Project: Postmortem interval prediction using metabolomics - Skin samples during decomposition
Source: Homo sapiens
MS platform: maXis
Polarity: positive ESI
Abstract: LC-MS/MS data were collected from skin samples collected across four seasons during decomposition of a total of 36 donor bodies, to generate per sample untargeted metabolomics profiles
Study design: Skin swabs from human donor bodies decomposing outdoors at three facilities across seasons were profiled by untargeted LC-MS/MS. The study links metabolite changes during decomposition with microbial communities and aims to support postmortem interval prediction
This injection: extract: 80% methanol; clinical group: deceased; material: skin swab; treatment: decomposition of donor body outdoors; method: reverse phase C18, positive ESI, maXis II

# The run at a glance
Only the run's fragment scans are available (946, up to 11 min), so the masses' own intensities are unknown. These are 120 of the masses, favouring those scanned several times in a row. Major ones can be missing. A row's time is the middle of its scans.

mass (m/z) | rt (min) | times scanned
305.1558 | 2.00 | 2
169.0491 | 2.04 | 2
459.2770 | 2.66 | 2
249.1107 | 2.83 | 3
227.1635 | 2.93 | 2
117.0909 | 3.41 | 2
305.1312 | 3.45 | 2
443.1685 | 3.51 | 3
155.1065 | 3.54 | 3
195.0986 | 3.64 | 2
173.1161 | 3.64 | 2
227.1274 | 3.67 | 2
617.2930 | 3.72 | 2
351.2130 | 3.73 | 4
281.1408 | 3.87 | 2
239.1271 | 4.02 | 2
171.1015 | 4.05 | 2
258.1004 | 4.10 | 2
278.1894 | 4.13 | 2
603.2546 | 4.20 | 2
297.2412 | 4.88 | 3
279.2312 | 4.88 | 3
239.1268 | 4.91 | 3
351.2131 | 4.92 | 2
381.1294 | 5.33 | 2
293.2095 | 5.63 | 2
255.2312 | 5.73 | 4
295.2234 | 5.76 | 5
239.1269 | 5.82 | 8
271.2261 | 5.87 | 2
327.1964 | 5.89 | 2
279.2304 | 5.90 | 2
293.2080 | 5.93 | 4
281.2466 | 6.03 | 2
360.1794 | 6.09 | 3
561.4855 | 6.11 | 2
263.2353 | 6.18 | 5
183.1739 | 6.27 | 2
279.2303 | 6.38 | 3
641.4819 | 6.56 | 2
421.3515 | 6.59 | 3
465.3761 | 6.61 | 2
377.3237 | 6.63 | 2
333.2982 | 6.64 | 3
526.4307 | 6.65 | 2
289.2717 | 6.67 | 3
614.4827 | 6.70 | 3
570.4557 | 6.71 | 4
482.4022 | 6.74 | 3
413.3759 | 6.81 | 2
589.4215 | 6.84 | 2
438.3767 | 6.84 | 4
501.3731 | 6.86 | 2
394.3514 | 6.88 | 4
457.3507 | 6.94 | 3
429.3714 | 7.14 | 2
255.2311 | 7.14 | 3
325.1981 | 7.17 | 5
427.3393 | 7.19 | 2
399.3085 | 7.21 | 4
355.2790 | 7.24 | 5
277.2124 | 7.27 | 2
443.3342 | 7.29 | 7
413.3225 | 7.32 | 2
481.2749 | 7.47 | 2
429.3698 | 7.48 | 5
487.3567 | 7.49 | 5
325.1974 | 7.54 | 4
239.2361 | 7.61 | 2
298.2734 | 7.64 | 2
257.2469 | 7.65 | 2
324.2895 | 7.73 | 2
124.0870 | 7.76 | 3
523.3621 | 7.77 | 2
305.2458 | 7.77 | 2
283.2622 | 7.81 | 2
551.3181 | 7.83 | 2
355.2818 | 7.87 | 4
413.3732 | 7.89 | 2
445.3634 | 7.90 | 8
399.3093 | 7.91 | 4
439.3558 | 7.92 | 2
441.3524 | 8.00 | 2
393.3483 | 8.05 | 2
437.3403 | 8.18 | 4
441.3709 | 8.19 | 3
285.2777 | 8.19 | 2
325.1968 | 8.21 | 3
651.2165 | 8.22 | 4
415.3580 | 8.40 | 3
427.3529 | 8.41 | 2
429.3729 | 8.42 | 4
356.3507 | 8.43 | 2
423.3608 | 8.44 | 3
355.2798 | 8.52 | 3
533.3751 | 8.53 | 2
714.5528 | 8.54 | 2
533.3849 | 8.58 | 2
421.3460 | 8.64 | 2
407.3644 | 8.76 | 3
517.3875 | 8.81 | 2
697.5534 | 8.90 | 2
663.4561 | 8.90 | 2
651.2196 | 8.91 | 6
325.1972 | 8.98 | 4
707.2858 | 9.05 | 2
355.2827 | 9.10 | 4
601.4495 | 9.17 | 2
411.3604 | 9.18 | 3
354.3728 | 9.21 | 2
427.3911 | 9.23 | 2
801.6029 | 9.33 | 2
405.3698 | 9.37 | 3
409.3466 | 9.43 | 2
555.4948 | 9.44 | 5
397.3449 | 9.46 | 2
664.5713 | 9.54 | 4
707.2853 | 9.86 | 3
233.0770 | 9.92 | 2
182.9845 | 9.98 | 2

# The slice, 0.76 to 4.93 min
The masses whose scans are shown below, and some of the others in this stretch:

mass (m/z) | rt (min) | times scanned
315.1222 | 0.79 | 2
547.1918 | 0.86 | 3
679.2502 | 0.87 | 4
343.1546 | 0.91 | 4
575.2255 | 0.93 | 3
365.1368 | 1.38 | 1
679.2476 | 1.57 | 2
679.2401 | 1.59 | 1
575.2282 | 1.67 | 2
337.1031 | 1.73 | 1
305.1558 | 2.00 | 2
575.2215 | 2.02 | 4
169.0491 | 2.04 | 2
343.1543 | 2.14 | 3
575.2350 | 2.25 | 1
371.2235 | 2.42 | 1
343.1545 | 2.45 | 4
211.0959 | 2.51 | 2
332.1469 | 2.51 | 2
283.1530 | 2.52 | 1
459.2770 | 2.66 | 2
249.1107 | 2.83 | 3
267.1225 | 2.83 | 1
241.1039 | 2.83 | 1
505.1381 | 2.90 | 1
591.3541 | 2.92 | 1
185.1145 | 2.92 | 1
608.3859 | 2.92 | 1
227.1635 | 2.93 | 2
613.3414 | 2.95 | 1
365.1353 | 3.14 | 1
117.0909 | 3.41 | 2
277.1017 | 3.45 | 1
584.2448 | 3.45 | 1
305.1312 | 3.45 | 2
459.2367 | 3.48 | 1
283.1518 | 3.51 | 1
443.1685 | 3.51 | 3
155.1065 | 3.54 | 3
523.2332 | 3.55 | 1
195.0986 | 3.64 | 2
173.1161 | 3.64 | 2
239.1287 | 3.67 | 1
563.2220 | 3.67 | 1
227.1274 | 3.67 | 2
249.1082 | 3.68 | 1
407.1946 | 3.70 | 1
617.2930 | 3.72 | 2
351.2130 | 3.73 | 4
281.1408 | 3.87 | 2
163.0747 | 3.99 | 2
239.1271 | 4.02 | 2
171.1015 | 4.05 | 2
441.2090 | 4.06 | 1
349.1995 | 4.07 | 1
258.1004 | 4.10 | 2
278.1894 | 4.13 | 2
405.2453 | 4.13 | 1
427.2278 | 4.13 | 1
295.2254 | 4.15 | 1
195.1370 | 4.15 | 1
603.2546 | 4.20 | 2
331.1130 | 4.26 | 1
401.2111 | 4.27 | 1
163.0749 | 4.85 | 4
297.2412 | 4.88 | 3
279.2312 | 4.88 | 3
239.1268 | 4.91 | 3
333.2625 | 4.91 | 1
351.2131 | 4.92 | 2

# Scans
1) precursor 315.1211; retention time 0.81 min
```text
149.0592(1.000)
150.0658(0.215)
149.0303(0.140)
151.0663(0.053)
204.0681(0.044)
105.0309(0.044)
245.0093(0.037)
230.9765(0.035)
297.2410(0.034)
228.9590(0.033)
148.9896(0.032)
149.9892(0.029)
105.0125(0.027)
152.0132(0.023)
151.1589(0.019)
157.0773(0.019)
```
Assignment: Likely Diethylene glycol dibenzoate, O=C(OCCOCCOC(=O)c1ccccc1)c1ccccc1 (C18H18O5, [M+H]+). This scan alone may not settle the call. (p = 0.87).
Peak assignments: 149.0592 C9H9O2+ loss of C9H10O3
Structure candidates for C18H18O5 [M+H]+, most likely first: Diethylene glycol dibenzoate, O=C(OCCOCCOC(=O)c1ccccc1)c1ccccc1 0.87; other 0.13

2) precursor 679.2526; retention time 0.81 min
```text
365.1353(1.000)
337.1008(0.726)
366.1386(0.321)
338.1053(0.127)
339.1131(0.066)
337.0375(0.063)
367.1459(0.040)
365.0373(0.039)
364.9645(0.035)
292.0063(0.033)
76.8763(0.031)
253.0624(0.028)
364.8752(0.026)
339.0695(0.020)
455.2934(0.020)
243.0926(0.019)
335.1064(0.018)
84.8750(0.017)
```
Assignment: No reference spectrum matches. Candidate ion formulas, none certain: C28H43N2O17+, score 0.08.

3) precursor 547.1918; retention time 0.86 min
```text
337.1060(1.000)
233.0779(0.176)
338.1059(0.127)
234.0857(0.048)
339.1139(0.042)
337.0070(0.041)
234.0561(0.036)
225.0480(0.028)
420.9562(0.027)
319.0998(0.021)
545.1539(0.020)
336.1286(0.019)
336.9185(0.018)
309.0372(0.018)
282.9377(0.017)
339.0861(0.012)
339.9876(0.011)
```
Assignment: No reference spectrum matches. Candidate ion formulas, none certain: C26H31N2O11+, score 0.15.

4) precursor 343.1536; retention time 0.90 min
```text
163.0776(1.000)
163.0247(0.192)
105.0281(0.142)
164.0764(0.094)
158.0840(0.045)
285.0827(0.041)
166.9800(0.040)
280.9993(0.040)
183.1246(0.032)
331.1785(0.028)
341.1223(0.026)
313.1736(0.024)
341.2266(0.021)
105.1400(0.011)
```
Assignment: Ion formula C20H23O5+; adduct and structure open. This scan alone may not settle the call. Much of the strong signal is not assigned to this ion.

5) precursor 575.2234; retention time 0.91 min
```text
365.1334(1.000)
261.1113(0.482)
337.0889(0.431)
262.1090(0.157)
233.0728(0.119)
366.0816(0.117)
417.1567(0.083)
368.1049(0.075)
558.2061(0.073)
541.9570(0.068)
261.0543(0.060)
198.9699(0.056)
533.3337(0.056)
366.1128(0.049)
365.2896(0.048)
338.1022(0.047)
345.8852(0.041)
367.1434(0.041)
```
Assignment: C31H36NaO9+; most likely C31H36O9 as [M+Na]+. No structure assigned. This scan alone may not settle the call. (p = 0.74).
Peak assignments: 365.1334 C20H22NaO5+

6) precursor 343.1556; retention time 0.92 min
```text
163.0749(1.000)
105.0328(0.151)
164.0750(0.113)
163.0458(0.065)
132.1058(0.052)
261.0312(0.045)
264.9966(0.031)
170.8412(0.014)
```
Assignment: [M+H]+ of C20H22O5; best candidate, uncertain: Di(propylene glycol) dibenzoate, CC(COCC(C)OC(=O)c1ccccc1)OC(=O)c1ccccc1. (p = 0.61).
Peak assignments: 163.0749 C10H11O2+ loss of C10H12O3; 105.0328 C7H5O+
Structure candidates for C20H22O5 [M+H]+, most likely first: Di(propylene glycol) dibenzoate, CC(COCC(C)OC(=O)c1ccccc1)OC(=O)c1ccccc1 0.61; 2-(2-benzoyloxypropoxy)propyl benzoate, CC(COC(=O)c1ccccc1)OCC(C)OC(=O)c1ccccc1 0.11; 3-(3-benzoyloxypropoxy)propyl benzoate, O=C(OCCCOCCCOC(=O)c1ccccc1)c1ccccc1 0.10; 2-(1-benzoyloxypropan-2-yloxy)propyl benzoate, CC(COC(=O)c1ccccc1)OC(C)COC(=O)c1ccccc1 0.09; other 0.09

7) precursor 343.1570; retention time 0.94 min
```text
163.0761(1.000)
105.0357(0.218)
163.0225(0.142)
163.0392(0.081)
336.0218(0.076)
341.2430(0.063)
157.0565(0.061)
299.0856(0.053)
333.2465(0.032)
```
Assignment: [M+H]+ of C20H22O5; best candidate, uncertain: Di(propylene glycol) dibenzoate, CC(COCC(C)OC(=O)c1ccccc1)OC(=O)c1ccccc1. This scan alone may not settle the call. (p = 0.50).
Peak assignments: 163.0761 C10H11O2+ loss of C10H12O3; 163.0392 C9H7O3+ loss of C11H16O2
Structure candidates for C20H22O5 [M+H]+, most likely first: Di(propylene glycol) dibenzoate, CC(COCC(C)OC(=O)c1ccccc1)OC(=O)c1ccccc1 0.50; 2-(2-benzoyloxypropoxy)propyl benzoate, CC(COC(=O)c1ccccc1)OCC(C)OC(=O)c1ccccc1 0.08; 3-(3-benzoyloxypropoxy)propyl benzoate, O=C(OCCCOCCCOC(=O)c1ccccc1)c1ccccc1 0.05; other 0.37

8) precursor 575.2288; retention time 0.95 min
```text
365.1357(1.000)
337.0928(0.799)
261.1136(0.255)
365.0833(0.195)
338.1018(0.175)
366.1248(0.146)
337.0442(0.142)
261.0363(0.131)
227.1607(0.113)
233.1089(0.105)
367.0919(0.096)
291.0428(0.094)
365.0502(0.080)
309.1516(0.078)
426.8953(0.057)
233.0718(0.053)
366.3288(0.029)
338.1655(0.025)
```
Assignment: C31H36NaO9+; most likely C31H36O9 as [M+Na]+. No structure assigned. This scan alone may not settle the call. (p = 0.71).
Peak assignments: 367.0919 C22H16NaO4+; 261.1136 C15H17O4+; 227.1607 C11H24NaO3+

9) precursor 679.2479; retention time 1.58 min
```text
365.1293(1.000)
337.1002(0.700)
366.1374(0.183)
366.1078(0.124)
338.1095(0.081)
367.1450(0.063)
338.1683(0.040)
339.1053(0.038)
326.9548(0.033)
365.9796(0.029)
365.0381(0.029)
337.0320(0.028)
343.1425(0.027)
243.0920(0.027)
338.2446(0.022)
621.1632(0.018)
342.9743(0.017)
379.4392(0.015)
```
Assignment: Best ion formula, uncertain: C35H35N8O5S+. This scan alone may not settle the call. (p = 0.62).
Structure candidates for C35H34N8O5S [M+H]+, most likely first: [C-]#[N+]C(=Cc1cc2c(s1)-c1ccc(N(C)CCOC(=O)NCc3ccc(COc4nc(N)nc5nc[nH]c45)cc3)cc1C2(C)C)C(=O)OC 0.19; COC(=O)C(C#N)=Cc1cc2c(s1)-c1ccc(N(C)CCOC(=O)NCc3ccc(COc4nc(N)nc5nc[nH]c45)cc3)cc1C2(C)C 0.06; other 0.75

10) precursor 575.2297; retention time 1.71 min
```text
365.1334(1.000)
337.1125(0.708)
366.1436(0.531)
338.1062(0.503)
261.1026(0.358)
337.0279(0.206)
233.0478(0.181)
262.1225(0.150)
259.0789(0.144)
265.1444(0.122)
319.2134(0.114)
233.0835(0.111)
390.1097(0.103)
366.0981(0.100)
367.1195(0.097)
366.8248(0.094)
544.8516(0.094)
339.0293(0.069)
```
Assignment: Best ion formula, uncertain: C31H36NaO9+. This scan alone may not settle the call. (p = 0.61).
Peak assignments: 365.1334 C20H22NaO5+; 265.1444 C15H21O4+; 233.0835 C13H13O4+

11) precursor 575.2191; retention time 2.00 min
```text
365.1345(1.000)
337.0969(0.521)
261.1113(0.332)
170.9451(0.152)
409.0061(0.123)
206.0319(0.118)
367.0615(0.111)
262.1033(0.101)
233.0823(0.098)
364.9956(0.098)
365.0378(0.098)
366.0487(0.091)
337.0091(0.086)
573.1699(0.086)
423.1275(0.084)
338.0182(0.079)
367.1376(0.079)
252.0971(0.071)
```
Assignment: Best ion formula, uncertain: C31H36NaO9+. This scan alone may not settle the call. (p = 0.70).
Peak assignments: 233.0823 C13H13O4+

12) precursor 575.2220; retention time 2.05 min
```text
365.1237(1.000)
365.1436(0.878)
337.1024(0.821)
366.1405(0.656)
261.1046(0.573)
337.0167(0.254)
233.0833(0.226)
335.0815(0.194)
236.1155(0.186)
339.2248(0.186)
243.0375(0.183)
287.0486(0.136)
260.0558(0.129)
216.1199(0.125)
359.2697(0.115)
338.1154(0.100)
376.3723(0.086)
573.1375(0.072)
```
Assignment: C31H36NaO9+; most likely C31H36O9 as [M+Na]+. No structure assigned. This scan alone may not settle the call. (p = 0.74).
Peak assignments: 337.1024 C18H18NaO5+; 233.0833 C13H13O4+

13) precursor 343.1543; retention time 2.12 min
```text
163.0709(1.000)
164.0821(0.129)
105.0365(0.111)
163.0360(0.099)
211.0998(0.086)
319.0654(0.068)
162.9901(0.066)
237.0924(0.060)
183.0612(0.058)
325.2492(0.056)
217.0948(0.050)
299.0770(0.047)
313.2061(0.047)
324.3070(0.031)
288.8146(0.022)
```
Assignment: Ion formula C20H23O5+; adduct and structure open. This scan alone may not settle the call. Much of the strong signal is not assigned to this ion.

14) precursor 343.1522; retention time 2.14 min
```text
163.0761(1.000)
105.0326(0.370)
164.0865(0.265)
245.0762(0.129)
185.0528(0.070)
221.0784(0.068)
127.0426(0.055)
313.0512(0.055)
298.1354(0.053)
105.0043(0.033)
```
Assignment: [M+H]+ of C20H22O5; best candidate, uncertain: Di(propylene glycol) dibenzoate, CC(COCC(C)OC(=O)c1ccccc1)OC(=O)c1ccccc1. This scan alone may not settle the call. (p = 0.59).
Peak assignments: 163.0761 C10H11O2+ loss of C10H12O3; 105.0326 C7H5O+
Structure candidates for C20H22O5 [M+H]+, most likely first: Di(propylene glycol) dibenzoate, CC(COCC(C)OC(=O)c1ccccc1)OC(=O)c1ccccc1 0.59; 2-(2-benzoyloxypropoxy)propyl benzoate, CC(COC(=O)c1ccccc1)OCC(C)OC(=O)c1ccccc1 0.07; 3-(3-benzoyloxypropoxy)propyl benzoate, O=C(OCCCOCCCOC(=O)c1ccccc1)c1ccccc1 0.06; other 0.28

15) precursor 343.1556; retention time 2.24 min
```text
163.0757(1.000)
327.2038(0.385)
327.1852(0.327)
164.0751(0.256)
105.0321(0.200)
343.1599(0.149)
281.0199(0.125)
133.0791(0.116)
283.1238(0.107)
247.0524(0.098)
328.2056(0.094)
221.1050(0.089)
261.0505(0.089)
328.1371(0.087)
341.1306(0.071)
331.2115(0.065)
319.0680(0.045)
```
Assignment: [M+H]+ of C20H22O5; best candidate, uncertain: Di(propylene glycol) dibenzoate, CC(COCC(C)OC(=O)c1ccccc1)OC(=O)c1ccccc1.

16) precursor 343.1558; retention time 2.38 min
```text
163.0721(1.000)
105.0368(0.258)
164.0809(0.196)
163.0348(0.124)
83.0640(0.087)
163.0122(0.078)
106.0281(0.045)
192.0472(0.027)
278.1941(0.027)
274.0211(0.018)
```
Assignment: Best ion formula, uncertain: C20H23O5+. This scan alone may not settle the call. Much of the strong signal is not assigned to this ion.

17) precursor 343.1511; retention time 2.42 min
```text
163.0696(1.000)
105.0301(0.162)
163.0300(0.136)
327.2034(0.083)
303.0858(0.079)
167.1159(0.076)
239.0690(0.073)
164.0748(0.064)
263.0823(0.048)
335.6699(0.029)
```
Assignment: Ion formula C20H23O5+; adduct and structure open. This scan alone may not settle the call. Much of the strong signal is not assigned to this ion.

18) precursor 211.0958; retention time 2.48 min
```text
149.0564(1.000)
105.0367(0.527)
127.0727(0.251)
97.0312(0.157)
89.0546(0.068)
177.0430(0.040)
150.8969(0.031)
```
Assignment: Ion formula C11H15O4+; adduct and structure open. This scan alone may not settle the call. Much of the strong signal is not assigned to this ion.

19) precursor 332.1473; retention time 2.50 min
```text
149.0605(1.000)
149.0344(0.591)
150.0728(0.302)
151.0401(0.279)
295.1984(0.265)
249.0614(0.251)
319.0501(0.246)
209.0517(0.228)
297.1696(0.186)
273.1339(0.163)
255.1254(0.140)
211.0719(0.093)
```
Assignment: Ion formula C18H22NO5+; adduct and structure open. This scan alone may not settle the call. (p = 0.92).
Peak assignments: 151.0401 C8H7O3+ loss of C10H15NO2; 149.0605 C9H9O2+ loss of C9H13NO3

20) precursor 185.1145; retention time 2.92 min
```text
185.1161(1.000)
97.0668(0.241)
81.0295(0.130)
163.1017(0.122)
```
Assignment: Ion formula C10H17O3+; adduct and structure open. This scan alone may not settle the call.

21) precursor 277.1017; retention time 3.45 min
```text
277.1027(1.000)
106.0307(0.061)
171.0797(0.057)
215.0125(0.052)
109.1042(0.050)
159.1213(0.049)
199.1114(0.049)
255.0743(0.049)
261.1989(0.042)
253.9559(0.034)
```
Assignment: Ion formula C13H18NaO5+; adduct and structure open. Another ion of the same compound would help confirm this.

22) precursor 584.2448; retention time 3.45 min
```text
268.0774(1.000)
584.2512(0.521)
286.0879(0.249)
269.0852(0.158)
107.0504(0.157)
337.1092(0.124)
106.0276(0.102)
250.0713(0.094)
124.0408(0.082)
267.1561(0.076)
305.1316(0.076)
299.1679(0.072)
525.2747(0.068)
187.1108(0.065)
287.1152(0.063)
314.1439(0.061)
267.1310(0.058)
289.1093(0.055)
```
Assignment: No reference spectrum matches. Candidate ion formulas, none certain: C29H39NNaO10+, score 0.12.

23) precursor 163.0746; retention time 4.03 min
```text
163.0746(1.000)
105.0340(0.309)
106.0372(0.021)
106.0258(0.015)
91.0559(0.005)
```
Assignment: Ion formula C10H11O2+; adduct and structure open. Possibly formed in the source. (p = 1.00).
Peak assignments: 163.0746 C10H11O2+ (precursor); 105.0340 C7H5O+ loss of C3H6O

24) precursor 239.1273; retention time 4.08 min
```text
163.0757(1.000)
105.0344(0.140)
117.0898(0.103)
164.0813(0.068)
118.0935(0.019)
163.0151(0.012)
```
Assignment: C13H19O4+; most likely C13H18O4 as [M+H]+. No structure assigned. (p = 1.00). Likely class: Benzene and substituted derivatives.
Peak assignments: 163.0757 C10H11O2+ loss of C3H8O2; 117.0898 C6H13O2+ loss of C7H6O2; 105.0344 C7H5O+ loss of C6H14O3

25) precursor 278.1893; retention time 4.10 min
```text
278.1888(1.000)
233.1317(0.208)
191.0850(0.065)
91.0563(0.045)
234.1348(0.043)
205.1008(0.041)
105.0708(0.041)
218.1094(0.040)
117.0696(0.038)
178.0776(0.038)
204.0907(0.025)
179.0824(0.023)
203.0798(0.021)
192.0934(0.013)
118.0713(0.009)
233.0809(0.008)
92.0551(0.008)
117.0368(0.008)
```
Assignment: Ion formula C20H24N+; adduct and structure open. (p = 1.00).
Peak assignments: 278.1888 C20H24N+ (precursor); 233.1317 C18H17+ loss of C2H7N; 205.1008 C16H13+ loss of C4H11N; 191.0850 C15H11+ loss of C5H13N; 117.0696 C9H9+ loss of C11H15N; 105.0708 C8H9+ loss of C12H15N

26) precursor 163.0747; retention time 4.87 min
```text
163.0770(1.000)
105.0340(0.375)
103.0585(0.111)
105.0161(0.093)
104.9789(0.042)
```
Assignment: Ion formula C10H11O2+; adduct and structure open. Possibly formed in the source. (p = 0.97).
Peak assignments: 163.0770 C10H11O2+ (precursor); 105.0340 C7H5O+ loss of C3H6O

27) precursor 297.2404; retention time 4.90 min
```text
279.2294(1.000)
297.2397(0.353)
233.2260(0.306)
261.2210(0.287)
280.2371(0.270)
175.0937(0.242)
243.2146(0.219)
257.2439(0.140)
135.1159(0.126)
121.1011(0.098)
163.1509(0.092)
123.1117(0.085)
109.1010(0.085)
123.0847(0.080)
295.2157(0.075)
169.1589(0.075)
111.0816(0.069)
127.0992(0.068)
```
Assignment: Ion formula C18H33O3+; adduct and structure open. (p = 0.99).
Peak assignments: 297.2397 C18H33O3+ (precursor); 279.2294 C18H31O2+ loss of H2O; 261.2210 C18H29O+ loss of 2 H2O; 233.2260 C17H29+ loss of CH2O2 + H2O; 169.1589 C11H21O+ loss of C7H12O2; 135.1159 C10H15+ loss of C8H18O3; 121.1011 C9H13+ loss of C9H20O3; 111.0816 C7H11O+ loss of C11H22O2; 109.1010 C8H13+ loss of C10H20O3

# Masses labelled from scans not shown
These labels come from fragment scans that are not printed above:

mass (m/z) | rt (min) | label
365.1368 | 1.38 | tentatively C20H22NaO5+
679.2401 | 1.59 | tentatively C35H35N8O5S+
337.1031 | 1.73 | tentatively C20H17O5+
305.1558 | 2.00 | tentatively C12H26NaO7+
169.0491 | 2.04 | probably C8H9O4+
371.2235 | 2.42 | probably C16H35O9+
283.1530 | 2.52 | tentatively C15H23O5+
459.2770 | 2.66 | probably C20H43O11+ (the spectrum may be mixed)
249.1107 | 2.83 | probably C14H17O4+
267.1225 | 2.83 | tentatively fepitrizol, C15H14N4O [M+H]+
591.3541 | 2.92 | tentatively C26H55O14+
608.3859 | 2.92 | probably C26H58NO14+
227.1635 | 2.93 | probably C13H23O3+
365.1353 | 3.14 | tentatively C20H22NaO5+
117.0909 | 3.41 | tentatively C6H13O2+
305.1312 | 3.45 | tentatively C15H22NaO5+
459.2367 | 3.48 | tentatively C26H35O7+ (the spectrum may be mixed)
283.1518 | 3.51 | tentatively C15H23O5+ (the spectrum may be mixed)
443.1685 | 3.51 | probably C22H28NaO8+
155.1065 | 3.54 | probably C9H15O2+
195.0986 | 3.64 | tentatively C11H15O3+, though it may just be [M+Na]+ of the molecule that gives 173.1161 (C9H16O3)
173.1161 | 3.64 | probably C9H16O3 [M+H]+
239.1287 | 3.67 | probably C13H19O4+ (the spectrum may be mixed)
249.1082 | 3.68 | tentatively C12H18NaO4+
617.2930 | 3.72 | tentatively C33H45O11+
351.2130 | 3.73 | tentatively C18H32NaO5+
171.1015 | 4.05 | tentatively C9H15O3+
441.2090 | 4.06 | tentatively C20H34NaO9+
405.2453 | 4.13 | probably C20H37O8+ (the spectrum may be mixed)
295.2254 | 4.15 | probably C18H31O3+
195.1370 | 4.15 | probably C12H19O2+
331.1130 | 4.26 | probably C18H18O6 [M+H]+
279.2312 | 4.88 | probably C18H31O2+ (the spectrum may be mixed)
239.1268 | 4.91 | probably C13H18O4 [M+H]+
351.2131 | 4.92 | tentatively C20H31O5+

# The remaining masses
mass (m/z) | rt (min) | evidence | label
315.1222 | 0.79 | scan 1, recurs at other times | likely Diethylene glycol dibenzoate, C18H18O5 [M+H]+, usually a lab contaminant (perhaps background, or a peak's tail)
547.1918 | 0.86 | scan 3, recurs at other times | unassigned (perhaps background, or a peak's tail)
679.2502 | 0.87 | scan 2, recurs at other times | unassigned (perhaps background, or a peak's tail)
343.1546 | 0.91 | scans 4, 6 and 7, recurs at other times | tentatively Di(propylene glycol) dibenzoate, C20H22O5 [M+H]+, usually a lab contaminant (perhaps background, or a peak's tail)
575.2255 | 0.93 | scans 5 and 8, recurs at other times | probably C31H36O9 [M+Na]+ (perhaps background, or a peak's tail)
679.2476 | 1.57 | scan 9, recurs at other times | tentatively C35H35N8O5S+ (perhaps background, or a peak's tail)
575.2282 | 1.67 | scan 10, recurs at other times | tentatively C31H36NaO9+ (perhaps background, or a peak's tail)
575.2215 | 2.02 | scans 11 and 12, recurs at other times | probably C31H36O9 [M+Na]+ (perhaps background, or a peak's tail)
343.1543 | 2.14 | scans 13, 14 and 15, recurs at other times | tentatively Di(propylene glycol) dibenzoate, C20H22O5 [M+H]+, usually a lab contaminant (perhaps background, or a peak's tail)
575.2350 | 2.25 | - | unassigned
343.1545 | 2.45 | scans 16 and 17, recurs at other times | tentatively C20H23O5+ (the spectrum may be mixed) (perhaps background, or a peak's tail)
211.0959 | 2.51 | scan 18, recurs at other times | probably C11H15O4+ (the spectrum may be mixed) (perhaps background, or a peak's tail)
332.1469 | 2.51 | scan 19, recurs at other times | probably C18H22NO5+ (perhaps background, or a peak's tail)
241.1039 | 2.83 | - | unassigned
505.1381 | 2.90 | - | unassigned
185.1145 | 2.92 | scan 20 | probably C10H17O3+
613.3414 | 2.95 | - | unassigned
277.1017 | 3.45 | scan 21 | probably C13H18NaO5+
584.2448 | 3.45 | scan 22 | unassigned
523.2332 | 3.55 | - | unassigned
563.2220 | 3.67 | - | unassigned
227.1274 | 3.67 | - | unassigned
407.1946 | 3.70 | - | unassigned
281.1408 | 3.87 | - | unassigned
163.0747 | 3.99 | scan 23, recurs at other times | C10H11O2+ (perhaps background, or a peak's tail)
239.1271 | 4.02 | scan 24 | probably C13H18O4 [M+H]+
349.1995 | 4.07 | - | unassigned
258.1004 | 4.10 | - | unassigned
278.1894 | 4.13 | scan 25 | C20H24N+
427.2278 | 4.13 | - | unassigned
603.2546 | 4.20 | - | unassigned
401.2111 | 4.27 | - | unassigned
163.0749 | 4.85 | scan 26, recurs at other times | C10H11O2+ (perhaps background, or a peak's tail)
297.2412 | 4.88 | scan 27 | C18H33O3+
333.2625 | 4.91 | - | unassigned